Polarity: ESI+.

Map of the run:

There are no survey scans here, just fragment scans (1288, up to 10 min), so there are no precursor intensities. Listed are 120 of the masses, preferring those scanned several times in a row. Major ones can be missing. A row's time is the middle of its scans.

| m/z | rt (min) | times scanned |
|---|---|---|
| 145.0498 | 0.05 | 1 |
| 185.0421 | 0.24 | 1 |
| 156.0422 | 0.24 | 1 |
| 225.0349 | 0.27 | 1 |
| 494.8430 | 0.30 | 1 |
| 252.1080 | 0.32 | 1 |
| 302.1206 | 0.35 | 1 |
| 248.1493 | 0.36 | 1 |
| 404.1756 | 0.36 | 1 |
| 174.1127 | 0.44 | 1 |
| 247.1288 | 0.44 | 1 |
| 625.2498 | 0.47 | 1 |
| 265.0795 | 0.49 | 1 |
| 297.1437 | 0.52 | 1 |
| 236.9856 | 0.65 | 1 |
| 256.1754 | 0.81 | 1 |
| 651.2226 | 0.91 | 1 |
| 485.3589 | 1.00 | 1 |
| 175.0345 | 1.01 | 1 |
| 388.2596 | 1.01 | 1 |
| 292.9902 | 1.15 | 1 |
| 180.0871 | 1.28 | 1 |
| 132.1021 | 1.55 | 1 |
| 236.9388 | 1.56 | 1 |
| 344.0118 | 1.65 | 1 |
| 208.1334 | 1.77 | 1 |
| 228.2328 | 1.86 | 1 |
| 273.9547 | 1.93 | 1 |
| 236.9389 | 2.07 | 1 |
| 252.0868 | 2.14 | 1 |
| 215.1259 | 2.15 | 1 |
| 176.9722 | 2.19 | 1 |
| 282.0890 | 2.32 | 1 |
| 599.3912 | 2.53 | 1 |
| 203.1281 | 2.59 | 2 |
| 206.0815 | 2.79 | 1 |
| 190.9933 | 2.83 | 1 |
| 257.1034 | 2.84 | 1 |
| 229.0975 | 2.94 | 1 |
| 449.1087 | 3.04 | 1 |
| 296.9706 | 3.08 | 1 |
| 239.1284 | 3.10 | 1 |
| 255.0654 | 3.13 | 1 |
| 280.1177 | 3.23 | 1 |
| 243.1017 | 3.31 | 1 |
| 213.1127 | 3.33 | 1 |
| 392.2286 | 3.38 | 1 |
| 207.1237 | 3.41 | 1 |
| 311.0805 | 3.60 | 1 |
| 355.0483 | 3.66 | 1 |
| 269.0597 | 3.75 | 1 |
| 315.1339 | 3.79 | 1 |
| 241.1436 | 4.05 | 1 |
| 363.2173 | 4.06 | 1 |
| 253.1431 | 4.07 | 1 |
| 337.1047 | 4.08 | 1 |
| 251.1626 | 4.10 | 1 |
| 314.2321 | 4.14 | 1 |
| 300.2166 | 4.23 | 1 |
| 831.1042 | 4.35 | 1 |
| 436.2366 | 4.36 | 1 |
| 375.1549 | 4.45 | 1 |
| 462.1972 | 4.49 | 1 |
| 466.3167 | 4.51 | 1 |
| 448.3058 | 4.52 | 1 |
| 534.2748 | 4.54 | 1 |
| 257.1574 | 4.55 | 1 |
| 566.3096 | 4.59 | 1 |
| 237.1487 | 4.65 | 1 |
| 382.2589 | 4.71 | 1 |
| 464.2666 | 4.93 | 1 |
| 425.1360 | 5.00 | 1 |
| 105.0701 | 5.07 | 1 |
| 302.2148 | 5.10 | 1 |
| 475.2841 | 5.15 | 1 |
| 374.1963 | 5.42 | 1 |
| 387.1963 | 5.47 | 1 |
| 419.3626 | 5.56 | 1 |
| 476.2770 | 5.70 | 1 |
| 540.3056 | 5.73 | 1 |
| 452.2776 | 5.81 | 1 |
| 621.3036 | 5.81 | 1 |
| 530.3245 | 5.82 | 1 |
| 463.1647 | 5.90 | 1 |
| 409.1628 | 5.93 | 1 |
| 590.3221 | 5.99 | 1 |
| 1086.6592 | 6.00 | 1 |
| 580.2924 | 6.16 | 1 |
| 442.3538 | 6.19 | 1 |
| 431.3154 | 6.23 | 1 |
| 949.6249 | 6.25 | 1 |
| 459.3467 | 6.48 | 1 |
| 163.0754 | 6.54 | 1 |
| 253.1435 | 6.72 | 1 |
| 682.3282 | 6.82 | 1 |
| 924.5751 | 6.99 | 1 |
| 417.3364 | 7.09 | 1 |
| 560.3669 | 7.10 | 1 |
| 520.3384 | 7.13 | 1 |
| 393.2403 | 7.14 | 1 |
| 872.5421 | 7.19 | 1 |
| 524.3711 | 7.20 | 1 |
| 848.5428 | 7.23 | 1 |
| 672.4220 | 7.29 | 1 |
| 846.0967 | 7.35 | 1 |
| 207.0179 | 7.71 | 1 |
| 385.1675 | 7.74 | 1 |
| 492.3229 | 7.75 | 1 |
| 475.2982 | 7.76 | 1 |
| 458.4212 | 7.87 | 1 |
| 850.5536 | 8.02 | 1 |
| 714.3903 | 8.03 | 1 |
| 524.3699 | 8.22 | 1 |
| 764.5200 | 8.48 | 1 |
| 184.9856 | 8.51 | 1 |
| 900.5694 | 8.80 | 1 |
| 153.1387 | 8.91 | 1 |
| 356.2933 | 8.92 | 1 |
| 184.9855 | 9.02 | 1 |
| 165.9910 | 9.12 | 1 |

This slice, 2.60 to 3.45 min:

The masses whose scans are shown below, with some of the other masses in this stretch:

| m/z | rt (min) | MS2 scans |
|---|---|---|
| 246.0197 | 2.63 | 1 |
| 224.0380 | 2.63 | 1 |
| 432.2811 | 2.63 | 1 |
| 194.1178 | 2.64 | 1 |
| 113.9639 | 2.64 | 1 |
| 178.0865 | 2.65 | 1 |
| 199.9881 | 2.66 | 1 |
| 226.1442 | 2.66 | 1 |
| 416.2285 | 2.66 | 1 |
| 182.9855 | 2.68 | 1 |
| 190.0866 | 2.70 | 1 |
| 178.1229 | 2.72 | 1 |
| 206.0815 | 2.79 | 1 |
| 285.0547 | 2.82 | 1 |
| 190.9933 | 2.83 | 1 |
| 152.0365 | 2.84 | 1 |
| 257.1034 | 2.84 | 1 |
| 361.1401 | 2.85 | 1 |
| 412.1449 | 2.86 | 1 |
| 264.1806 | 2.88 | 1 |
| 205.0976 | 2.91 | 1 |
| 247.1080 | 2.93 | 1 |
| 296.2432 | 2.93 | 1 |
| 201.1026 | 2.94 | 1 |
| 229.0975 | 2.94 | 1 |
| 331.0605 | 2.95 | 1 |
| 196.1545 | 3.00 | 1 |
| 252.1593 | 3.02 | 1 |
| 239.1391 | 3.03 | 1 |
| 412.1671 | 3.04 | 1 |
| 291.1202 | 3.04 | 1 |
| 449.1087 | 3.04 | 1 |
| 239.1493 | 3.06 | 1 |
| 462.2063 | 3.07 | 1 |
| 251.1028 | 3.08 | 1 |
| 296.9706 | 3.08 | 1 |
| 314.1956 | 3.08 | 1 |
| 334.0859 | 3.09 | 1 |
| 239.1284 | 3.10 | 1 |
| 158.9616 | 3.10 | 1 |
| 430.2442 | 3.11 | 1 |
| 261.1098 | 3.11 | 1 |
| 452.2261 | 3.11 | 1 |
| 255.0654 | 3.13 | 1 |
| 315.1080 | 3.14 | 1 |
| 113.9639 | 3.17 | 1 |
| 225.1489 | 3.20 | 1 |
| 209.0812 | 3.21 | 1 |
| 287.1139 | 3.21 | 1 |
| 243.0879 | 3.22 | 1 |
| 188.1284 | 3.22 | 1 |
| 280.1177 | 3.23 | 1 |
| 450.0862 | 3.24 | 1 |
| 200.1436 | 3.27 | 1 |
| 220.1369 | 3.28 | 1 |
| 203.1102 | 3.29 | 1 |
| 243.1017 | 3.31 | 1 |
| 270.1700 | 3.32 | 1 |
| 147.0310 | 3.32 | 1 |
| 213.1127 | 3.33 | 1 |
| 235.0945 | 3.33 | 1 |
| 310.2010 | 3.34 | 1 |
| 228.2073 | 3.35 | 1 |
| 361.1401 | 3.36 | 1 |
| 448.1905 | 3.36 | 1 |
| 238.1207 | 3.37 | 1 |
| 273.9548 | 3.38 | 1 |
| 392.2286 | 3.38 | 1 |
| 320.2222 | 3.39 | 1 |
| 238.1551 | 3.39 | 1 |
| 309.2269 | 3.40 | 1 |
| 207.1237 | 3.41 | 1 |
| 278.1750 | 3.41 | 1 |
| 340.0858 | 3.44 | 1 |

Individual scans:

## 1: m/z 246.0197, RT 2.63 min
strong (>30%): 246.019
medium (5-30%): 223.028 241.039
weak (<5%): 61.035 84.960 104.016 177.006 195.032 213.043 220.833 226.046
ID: Likely metal adduct ion.

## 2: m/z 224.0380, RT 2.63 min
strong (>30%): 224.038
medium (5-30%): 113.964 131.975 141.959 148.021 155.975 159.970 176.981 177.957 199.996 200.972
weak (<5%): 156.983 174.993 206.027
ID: Likely inorganic or metal-containing ion.

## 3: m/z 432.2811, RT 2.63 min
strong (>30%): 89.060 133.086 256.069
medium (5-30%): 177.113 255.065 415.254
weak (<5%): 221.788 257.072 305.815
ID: [M+NH4]+ of C18H38O10; best candidate, uncertain: Nonaethylene glycol, OCCOCCOCCOCCOCCOCCOCCOCCOCCO. Class: Organooxygen compounds.
Peaks:
- 89.060: C4H9O2+
- 133.086: C6H13O3+
- 177.113: C8H17O4+
- 415.254: C18H39O10+ (NH3 lost)
Chance of each structure for C18H38O10 [M+NH4]+:
- Nonaethylene glycol, OCCOCCOCCOCCOCCOCCOCCOCCOCCO: 0.68
- none of these: 0.32

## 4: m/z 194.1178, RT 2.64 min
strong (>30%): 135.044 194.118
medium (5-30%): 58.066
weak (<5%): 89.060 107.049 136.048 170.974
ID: [M]+ of C11H16NO2; best candidate, uncertain: (4-carboxyphenyl)methyl-trimethylazanium, C[N+](C)(C)Cc1ccc(C(=O)O)cc1.
Peaks:
- 58.066: C3H8N+ (C8H8O2 lost)
- 107.049: C7H7O+ (C4H9NO lost)
- 135.044: C8H7O2+ (C3H9N lost)
- 194.118: C11H16NO2+ precursor
Chance of each structure for C11H16NO2 [M]+:
- (4-carboxyphenyl)methyl-trimethylazanium, C[N+](C)(C)Cc1ccc(C(=O)O)cc1: 0.58
- (3-carboxyphenyl)methyl-trimethylazanium, C[N+](C)(C)Cc1cccc(C(=O)O)c1: 0.06
- none of these: 0.36

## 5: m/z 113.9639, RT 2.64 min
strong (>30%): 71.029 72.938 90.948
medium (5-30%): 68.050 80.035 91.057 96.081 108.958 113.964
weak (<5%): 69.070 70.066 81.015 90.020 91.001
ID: Reads as iron adduct ion (FeC2H4NO+).

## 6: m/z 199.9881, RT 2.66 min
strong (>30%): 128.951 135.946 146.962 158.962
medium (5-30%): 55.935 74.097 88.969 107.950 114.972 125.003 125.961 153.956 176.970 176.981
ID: Likely inorganic or metal-containing ion.

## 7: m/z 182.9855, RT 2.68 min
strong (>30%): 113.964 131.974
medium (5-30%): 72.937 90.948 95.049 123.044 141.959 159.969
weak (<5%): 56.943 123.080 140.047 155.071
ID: Likely inorganic or metal-containing ion.

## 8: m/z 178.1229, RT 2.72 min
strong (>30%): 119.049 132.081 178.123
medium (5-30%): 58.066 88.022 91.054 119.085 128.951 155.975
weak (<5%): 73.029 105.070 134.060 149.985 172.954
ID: Composition C11H16NO+; not identified further.
Peaks:
- 58.066: C3H8N+ (C8H8O lost)
- 91.054: C7H7+ (C4H9NO lost)
- 105.070: C8H9+ (C3H7NO lost)
- 119.049: C8H7O+ (C3H9N lost)
- 119.085: C9H11+ (C2H5NO lost)
- 132.081: C9H10N+ (C2H6O lost)
- 134.060: C8H8NO+ (C3H8 lost)
- 178.123: C11H16NO+ precursor
Chance of each structure for C11H16NO [M]+:
- trimethyl(phenacyl)azanium, C[N+](C)(C)CC(=O)c1ccccc1: 0.22
- (2-formylphenyl)methyl-trimethylazanium, C[N+](C)(C)Cc1ccccc1C=O: 0.22
- none of these: 0.56

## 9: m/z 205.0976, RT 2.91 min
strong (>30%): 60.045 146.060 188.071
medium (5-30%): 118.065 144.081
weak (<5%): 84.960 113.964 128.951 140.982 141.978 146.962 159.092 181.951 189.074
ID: Level 3: C11H12N2O2 | [M+H]+ | Tryptophan or isomer | NC(Cc1c[nH]c2ccccc12)C(=O)O The isomer O=C(O)CNCc1c[nH]c2ccccc12 fits about as well.
Peaks:
- 118.065: C8H8N+ (C3H5NO2 lost)
- 144.081: C10H10N+ (CH3NO2 lost)
- 146.060: C9H8NO+ (C2H5NO lost)
- 159.092: C10H11N2+ (CH2O2 lost)
- 188.071: C11H10NO2+ (NH3 lost)

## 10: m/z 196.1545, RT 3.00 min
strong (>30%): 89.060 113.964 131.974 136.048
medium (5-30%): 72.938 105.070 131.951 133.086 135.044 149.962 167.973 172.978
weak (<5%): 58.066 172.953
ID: Likely formula C8H18O4 ([M+NH4]+, ion C8H22NO4+). Some main peaks are unassigned, so the spectrum may be mixed.

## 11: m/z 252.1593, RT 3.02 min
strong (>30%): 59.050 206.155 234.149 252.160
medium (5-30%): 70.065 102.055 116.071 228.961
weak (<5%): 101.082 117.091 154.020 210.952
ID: Likely formula C14H21NO3 ([M+H]+, ion C14H22NO3+). A better scan would help confirm this.
Peaks:
- 59.050: C3H7O+ (C11H15NO2 lost)
- 70.065: C4H8N+ (C10H14O3 lost)
- 102.055: C4H8NO2+ (C10H14O lost)
- 116.071: C5H10NO2+ (C9H12O lost)
- 117.091: C6H13O2+ (C8H9NO lost)
- 206.155: C13H20NO+ (CH2O2 lost)
- 234.149: C14H20NO2+ (H2O lost)
- 252.160: C14H22NO3+ precursor

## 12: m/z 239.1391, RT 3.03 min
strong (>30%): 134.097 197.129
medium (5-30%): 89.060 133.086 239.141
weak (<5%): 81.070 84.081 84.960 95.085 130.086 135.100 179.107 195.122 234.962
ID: Ion formula probably C12H19N2O3+. Class: Carboxylic acids and derivatives.
Peaks:
- 84.081: C5H10N+ (C7H9NO3 lost)
- 134.097: C9H12N+ (C3H7NO3 lost)
- 197.129: C10H17N2O2+ (C2H2O lost)
- 239.141: C12H19N2O3+ precursor
Chance of each structure for C12H18N2O3 [M+H]+:
- CC(=O)NC(CCCCn1cccc1)C(=O)O (in silico): 0.17
- none of these: 0.83

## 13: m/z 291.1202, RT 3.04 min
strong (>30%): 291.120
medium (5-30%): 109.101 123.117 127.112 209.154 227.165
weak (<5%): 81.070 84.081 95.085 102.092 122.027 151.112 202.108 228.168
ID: Low-mass fragments fit 151.112 C10H15O+, 127.112 C8H15O+, 123.117 C9H15+, 109.101 C8H13+, 102.092 C5H12NO+, 95.085 C7H11+, 84.081 C5H10N+, 81.070 C6H9+.

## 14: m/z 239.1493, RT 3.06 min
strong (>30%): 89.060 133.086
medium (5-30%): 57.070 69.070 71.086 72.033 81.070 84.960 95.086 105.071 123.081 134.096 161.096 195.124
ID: Likely pentaethylene glycol, OCCOCCOCCOCCOCCO (C10H22O6, [M+H]+).
Peaks:
- 57.070: C4H9+ (C6H14O6 lost)
- 69.070: C5H9+
- 71.086: C5H11+ (C5H12O6 lost)
- 81.070: C6H9+
- 89.060: C4H9O2+ (*CCOCCO)
- 95.086: C7H11+
- 105.071: C8H9+
- 123.081: C8H11O+
- 133.086: C6H13O3+ (*CCOCCOCCO)
- 195.124: C8H19O5+ (C2H4O lost)
Chance of each structure for C10H22O6 [M+H]+:
- pentaethylene glycol, OCCOCCOCCOCCOCCO: 0.73
- none of these: 0.27

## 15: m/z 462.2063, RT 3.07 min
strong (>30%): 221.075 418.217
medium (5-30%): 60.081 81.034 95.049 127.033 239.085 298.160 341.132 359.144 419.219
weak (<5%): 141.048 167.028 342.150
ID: Formula candidates: C23H32N3O5S+ 0.34. Neutral losses: CO2 to 418.217. Low-mass fragments fit 95.049 C6H7O+, 81.034 C5H5O+, 60.081 C3H10N+.

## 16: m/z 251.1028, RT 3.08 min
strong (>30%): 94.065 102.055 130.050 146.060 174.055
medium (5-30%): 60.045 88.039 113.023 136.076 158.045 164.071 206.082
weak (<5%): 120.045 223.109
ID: Tentatively methyl 4-(2-aminophenyl)-2-formamido-4-oxobutanoate, COC(=O)C(CC(=O)c1ccccc1N)NC=O or a related isomer (C12H14N2O4, [M+H]+).
Peaks:
- 60.045: C2H6NO+ (C10H9NO3 lost)
- 88.039: C3H6NO2+ (C9H9NO2 lost)
- 94.065: C6H8N+ (C6H7NO4 lost)
- 102.055: C4H8NO2+ (C8H7NO2 lost)
- 113.023: C5H5O3+ (C7H10N2O lost)
- 130.050: C5H8NO3+ (C7H7NO lost)
- 136.076: C8H10NO+ (C4H5NO3 lost)
- 146.060: C9H8NO+ (C3H7NO3 lost)
- 158.045: C6H8NO4+ (C6H7N lost)
- 164.071: C9H10NO2+ (C3H5NO2 lost)
- 174.055: C10H8NO2+ (C2H7NO2 lost)
- 206.082: C11H12NO3+ (CH3NO lost)
- 223.109: C11H15N2O3+ (CO lost)
Chance of each structure for C12H14N2O4 [M+H]+:
- methyl 4-(2-aminophenyl)-2-formamido-4-oxobutanoate, COC(=O)C(CC(=O)c1ccccc1N)NC=O: 0.34
- none of these: 0.66

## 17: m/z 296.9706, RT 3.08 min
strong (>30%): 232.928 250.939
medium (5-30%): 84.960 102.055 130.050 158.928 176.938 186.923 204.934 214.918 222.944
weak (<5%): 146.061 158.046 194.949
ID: Likely inorganic or metal-containing ion.

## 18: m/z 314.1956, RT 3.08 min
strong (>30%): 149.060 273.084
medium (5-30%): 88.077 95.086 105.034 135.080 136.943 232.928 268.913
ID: Low-mass fragments fit 95.086 C7H11+, 88.077 C4H10NO+.

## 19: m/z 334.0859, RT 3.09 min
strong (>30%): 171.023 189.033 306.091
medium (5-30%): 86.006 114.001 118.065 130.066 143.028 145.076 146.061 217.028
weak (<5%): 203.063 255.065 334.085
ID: Likely formula C15H15N3O4S ([M+H]+, ion C15H16N3O4S+). Class: Carboxylic acids and derivatives.
Peaks:
- 86.006: C3H4NS+
- 114.001: C4H4NOS+
- 118.065: C8H8N+
- 130.066: C9H8N+
- 143.028: C5H7N2OS+ (C10H9NO3 lost)
- 145.076: C9H9N2+ (C6H7NO4S lost)
- 146.061: C9H8NO+ (C6H8N2O3S lost)
- 203.063: C11H11N2S+ (C4H5NO4 lost)
- 217.028: C7H9N2O4S+ (C8H7N lost)
- 306.091: C14H16N3O3S+ (CO lost)
- 334.085: C15H16N3O4S+ precursor
Chance of each structure for C15H15N3O4S [M+H]+:
- O=C(O)CNC(=O)C1CSC(c2c[nH]c3ccccc23)C(=O)N1 (in silico): 0.15
- O=CN1C(C(=O)NCC(=O)O)CSC1c1c[nH]c2ccccc12 (in silico): 0.03
- none of these: 0.82

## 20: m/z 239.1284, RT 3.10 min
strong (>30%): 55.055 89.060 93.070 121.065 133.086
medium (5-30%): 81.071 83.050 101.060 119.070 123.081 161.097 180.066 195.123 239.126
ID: Likely formula C13H18O4 ([M+H]+, ion C13H19O4+).
Peaks:
- 55.055: C4H7+ (C9H12O4 lost)
- 81.071: C6H9+ (C7H10O4 lost)
- 83.050: C5H7O+ (C8H12O3 lost)
- 89.060: C4H9O2+ (C9H10O2 lost)
- 93.070: C7H9+ (C6H10O4 lost)
- 101.060: C5H9O2+ (C8H10O2 lost)
- 119.070: C5H11O3+ (C8H8O lost)
- 121.065: C8H9O+ (C5H10O3 lost)
- 123.081: C8H11O+ (C5H8O3 lost)
- 133.086: C6H13O3+ (C7H6O lost)
- 161.097: C11H13O+ (C2H6O3 lost)
- 239.126: C13H19O4+ precursor

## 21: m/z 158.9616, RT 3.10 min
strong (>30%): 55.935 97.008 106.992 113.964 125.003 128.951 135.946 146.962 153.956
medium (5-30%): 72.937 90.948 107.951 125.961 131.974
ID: Likely salt cluster ion.

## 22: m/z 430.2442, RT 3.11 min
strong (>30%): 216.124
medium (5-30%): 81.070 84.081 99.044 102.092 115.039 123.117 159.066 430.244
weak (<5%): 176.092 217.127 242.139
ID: Likely COC(=O)CCC(=O)OCCN1C(C)(C)CC(OC(=O)CCC(=O)OC)CC1(C)C (C21H35NO8, [M+H]+). Class: Carboxylic acids and derivatives.
Peaks:
- 81.070: C6H9+
- 84.081: C5H10N+ tetrahydropyridinium (piperidine type)
- 99.044: C5H7O2+
- 102.092: C5H12NO+
- 115.039: C5H7O3+ (*C(=O)CCC(=O)OC)
- 123.117: C9H15+
- 159.066: C7H11O4+ (*CCOC(=O)CCC(=O)OC)
- 176.092: C7H14NO4+
- 216.124: C10H18NO4+
- 242.139: C12H20NO4+ (C9H16O4 lost)
- 430.244: C21H36NO8+ precursor
Chance of each structure for C21H35NO8 [M+H]+:
- COC(=O)CCC(=O)OCCN1C(C)(C)CC(OC(=O)CCC(=O)OC)CC1(C)C: 0.78
- none of these: 0.22

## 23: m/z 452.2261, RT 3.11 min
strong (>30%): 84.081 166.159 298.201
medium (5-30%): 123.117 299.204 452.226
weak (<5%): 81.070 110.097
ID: Appears at about the same time as scan 22, and together they fit one molecule, C21H35NO8, as [M+H]+ there and [M+Na]+ here. [M+Na]+ of C21H35NO8; best candidate, uncertain: COC(=O)CCC(=O)OCCN1C(C)(C)CC(OC(=O)CCC(=O)OC)CC1(C)C.
Peaks:
- 84.081: C5H10N+
- 123.117: C9H15+
- 166.159: C11H20N+
- 298.201: C16H28NO4+ (C5H7NaO4 lost)
- 452.226: C21H35NNaO8+ precursor
Chance of each structure for C21H35NO8 [M+Na]+:
- COC(=O)CCC(=O)OCCN1C(C)(C)CC(OC(=O)CCC(=O)OC)CC1(C)C: 0.52
- none of these: 0.48

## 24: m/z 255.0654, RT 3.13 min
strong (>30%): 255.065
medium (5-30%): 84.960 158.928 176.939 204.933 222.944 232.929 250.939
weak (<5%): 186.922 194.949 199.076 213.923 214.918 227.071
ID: Likely inorganic or metal-containing ion.

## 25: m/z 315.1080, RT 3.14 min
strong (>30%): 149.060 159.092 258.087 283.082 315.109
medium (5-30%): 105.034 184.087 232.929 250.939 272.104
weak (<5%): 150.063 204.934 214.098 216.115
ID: Likely formula C15H14N4O4 ([M+H]+, ion C15H15N4O4+). A better scan would help confirm this.
Peaks:
- 105.034: C7H5O+
- 149.060: C9H9O2+ (C6H6N4O2 lost)
- 159.092: C10H11N2+ (C5H4N2O4 lost)
- 184.087: C11H10N3+ (C4H5NO4 lost)
- 214.098: C12H12N3O+ (C3H3NO3 lost)
- 258.087: C13H12N3O3+ (C2H3NO lost)
- 272.104: C14H14N3O3+ (HNCO lost)
- 283.082: C14H11N4O3+ (CH4O lost)
- 315.109: C15H15N4O4+ precursor

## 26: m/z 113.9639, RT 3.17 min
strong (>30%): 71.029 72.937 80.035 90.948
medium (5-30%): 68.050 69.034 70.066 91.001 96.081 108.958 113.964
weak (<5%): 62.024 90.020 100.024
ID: Reads as iron adduct ion (FeC2H4NO+). A better scan would help confirm this.

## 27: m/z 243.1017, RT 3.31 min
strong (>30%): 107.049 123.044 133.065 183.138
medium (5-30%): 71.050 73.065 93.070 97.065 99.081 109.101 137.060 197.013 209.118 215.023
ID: Likely Equol, Oc1ccc(C2COc3cc(O)ccc3C2)cc1 or a close isomer (C15H14O3, [M+H]+). Class: Isoflavonoids.
Peaks:
- 71.050: C4H7O+ (C11H8O2 lost)
- 73.065: C4H9O+ (C11H6O2 lost)
- 93.070: C7H9+ (C8H6O3 lost)
- 97.065: C6H9O+ (C9H6O2 lost)
- 107.049: C7H7O+ (C8H8O2 lost)
- 123.044: C7H7O2+ (C8H8O lost)
- 133.065: C9H9O+ (C6H6O2 lost)
- 137.060: C8H9O2+ (C7H6O lost)
Chance of each structure for C15H14O3 [M+H]+:
- Equol, Oc1ccc(C2COc3cc(O)ccc3C2)cc1: 0.47
- none of these: 0.53

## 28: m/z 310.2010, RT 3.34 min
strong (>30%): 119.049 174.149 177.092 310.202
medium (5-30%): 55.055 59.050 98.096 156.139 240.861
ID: Ion formula probably C17H28NO4+.
Peaks:
- 55.055: C4H7+
- 59.050: C3H7O+
- 98.096: C6H12N+
- 119.049: C8H7O+ (C9H21NO3 lost)
- 156.139: C9H18NO+ (C8H10O3 lost)
- 174.149: C9H20NO2+ (C8H8O2 lost)
- 177.092: C11H13O2+ (C6H15NO2 lost)
- 310.202: C17H28NO4+ precursor

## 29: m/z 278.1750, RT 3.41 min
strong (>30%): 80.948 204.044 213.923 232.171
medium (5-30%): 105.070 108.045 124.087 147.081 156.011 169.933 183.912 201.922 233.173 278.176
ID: Composition C16H24NO3+; not identified further.

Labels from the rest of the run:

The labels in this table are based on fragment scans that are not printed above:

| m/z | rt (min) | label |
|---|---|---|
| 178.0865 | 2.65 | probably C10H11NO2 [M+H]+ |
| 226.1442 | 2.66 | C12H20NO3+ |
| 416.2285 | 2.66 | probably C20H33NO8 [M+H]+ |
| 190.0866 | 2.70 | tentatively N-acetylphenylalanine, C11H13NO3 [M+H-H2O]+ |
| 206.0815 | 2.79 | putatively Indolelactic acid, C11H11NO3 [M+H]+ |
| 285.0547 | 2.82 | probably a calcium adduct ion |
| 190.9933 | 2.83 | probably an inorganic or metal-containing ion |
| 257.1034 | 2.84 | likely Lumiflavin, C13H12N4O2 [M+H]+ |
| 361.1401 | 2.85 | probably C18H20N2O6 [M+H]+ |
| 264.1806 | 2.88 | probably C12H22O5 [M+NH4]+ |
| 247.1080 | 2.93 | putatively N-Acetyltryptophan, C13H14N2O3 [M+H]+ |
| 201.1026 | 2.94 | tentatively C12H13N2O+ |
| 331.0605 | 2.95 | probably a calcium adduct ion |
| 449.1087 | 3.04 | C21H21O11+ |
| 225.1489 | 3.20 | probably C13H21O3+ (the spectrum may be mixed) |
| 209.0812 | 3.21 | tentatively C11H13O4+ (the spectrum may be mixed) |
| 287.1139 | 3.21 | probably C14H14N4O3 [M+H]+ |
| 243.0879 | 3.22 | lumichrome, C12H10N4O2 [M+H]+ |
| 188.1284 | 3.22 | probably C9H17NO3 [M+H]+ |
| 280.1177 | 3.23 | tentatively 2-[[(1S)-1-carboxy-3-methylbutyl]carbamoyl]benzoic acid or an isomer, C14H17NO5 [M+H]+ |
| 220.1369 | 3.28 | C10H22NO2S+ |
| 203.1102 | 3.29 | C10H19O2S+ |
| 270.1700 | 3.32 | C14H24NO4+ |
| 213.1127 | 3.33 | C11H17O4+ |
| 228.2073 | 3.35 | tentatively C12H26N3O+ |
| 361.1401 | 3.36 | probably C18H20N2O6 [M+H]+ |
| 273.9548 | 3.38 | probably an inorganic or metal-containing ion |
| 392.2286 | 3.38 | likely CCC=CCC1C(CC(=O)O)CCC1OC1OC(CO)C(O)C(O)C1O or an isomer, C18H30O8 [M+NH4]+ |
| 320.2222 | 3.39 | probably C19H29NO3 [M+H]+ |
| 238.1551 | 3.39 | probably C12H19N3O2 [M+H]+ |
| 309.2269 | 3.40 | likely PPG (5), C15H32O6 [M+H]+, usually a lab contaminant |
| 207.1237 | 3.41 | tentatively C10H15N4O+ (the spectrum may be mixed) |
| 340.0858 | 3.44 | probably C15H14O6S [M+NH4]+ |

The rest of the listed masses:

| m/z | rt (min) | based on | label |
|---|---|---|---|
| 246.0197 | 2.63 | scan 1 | probably a metal adduct ion |
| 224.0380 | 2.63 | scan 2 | probably an inorganic or metal-containing ion |
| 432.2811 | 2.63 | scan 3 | tentatively Nonaethylene glycol, C18H38O10 [M+NH4]+, usually a lab contaminant |
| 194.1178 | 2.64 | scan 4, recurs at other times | tentatively (4-carboxyphenyl)methyl-trimethylazanium, C11H16NO2 [M]+, usually a lab contaminant (perhaps background, or a peak's tail) |
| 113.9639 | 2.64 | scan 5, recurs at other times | probably an iron adduct ion (perhaps background, or a peak's tail) |
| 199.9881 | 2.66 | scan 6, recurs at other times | probably an inorganic or metal-containing ion (perhaps background, or a peak's tail) |
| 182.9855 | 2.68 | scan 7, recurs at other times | probably an inorganic or metal-containing ion (perhaps background, or a peak's tail) |
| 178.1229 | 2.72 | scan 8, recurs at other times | C11H16NO+ (perhaps background, or a peak's tail) |
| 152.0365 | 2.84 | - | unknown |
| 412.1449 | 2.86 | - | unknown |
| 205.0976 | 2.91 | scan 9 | tentatively Tryptophan or an isomer, C11H12N2O2 [M+H]+ |
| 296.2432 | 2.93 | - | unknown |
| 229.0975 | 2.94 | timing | probably [M+H-H2O]+ of the molecule that gives 247.1080 (putatively N-Acetyltryptophan) |
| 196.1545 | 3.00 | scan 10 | probably C8H18O4 [M+NH4]+ (the spectrum may be mixed) |
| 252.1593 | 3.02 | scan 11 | probably C14H21NO3 [M+H]+ |
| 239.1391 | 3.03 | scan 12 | tentatively C12H19N2O3+ |
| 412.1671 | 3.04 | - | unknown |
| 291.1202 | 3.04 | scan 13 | unknown |
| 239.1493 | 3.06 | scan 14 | likely pentaethylene glycol, C10H22O6 [M+H]+, usually a lab contaminant |
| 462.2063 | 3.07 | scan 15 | unknown |
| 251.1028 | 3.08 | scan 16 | tentatively methyl 4-(2-aminophenyl)-2-formamido-4-oxobutanoate or an isomer, C12H14N2O4 [M+H]+ |
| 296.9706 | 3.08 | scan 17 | probably an inorganic or metal-containing ion |
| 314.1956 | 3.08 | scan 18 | unknown |
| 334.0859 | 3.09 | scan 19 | probably C15H15N3O4S [M+H]+ |
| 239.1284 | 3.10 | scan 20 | probably C13H18O4 [M+H]+ |
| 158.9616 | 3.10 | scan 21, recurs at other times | probably a salt cluster ion (perhaps background, or a peak's tail) |
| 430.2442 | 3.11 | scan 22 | likely COC(=O)CCC(=O)OCCN1C(C)(C)CC(OC(=O)CCC(=O)OC)CC1(C)C, C21H35NO8 [M+H]+, usually a lab contaminant |
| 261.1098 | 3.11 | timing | probably [M+Na]+ of the molecule that gives 239.1284 (C13H18O4) |
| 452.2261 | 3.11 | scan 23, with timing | probably [M+Na]+ of the molecule that gives 430.2442 (C21H35NO8), usually a lab contaminant |
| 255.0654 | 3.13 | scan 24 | probably an inorganic or metal-containing ion |
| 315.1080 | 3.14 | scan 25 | probably C15H14N4O4 [M+H]+ |
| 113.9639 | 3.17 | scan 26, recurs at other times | probably an iron adduct ion (perhaps background, or a peak's tail) |
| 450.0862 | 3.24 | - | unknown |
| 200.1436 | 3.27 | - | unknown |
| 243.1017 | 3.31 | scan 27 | likely Equol or an isomer, C15H14O3 [M+H]+ |
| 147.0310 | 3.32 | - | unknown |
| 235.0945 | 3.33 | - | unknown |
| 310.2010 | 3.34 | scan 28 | tentatively C17H28NO4+ |
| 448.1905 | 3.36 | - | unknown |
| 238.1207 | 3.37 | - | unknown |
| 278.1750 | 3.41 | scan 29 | probably C16H24NO3+ |

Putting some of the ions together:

- At 2.93 min, 2 masses probably come from one molecule, putatively N-Acetyltryptophan (C13H14N2O3): 247.1080 [M+H]+ and 229.0975 [M+H-H2O]+.
- At 3.10 min, 2 masses probably come from one molecule, C13H18O4: 239.1284 [M+H]+ and 261.1098 [M+Na]+.
- At 3.11 min, 2 masses probably come from one molecule, likely COC(=O)CCC(=O)OCCN1C(C)(C)CC(OC(=O)CCC(=O)OC)CC1(C)C (C21H35NO8), usually a lab contaminant: 430.2442 [M+H]+ and 452.2261 [M+Na]+.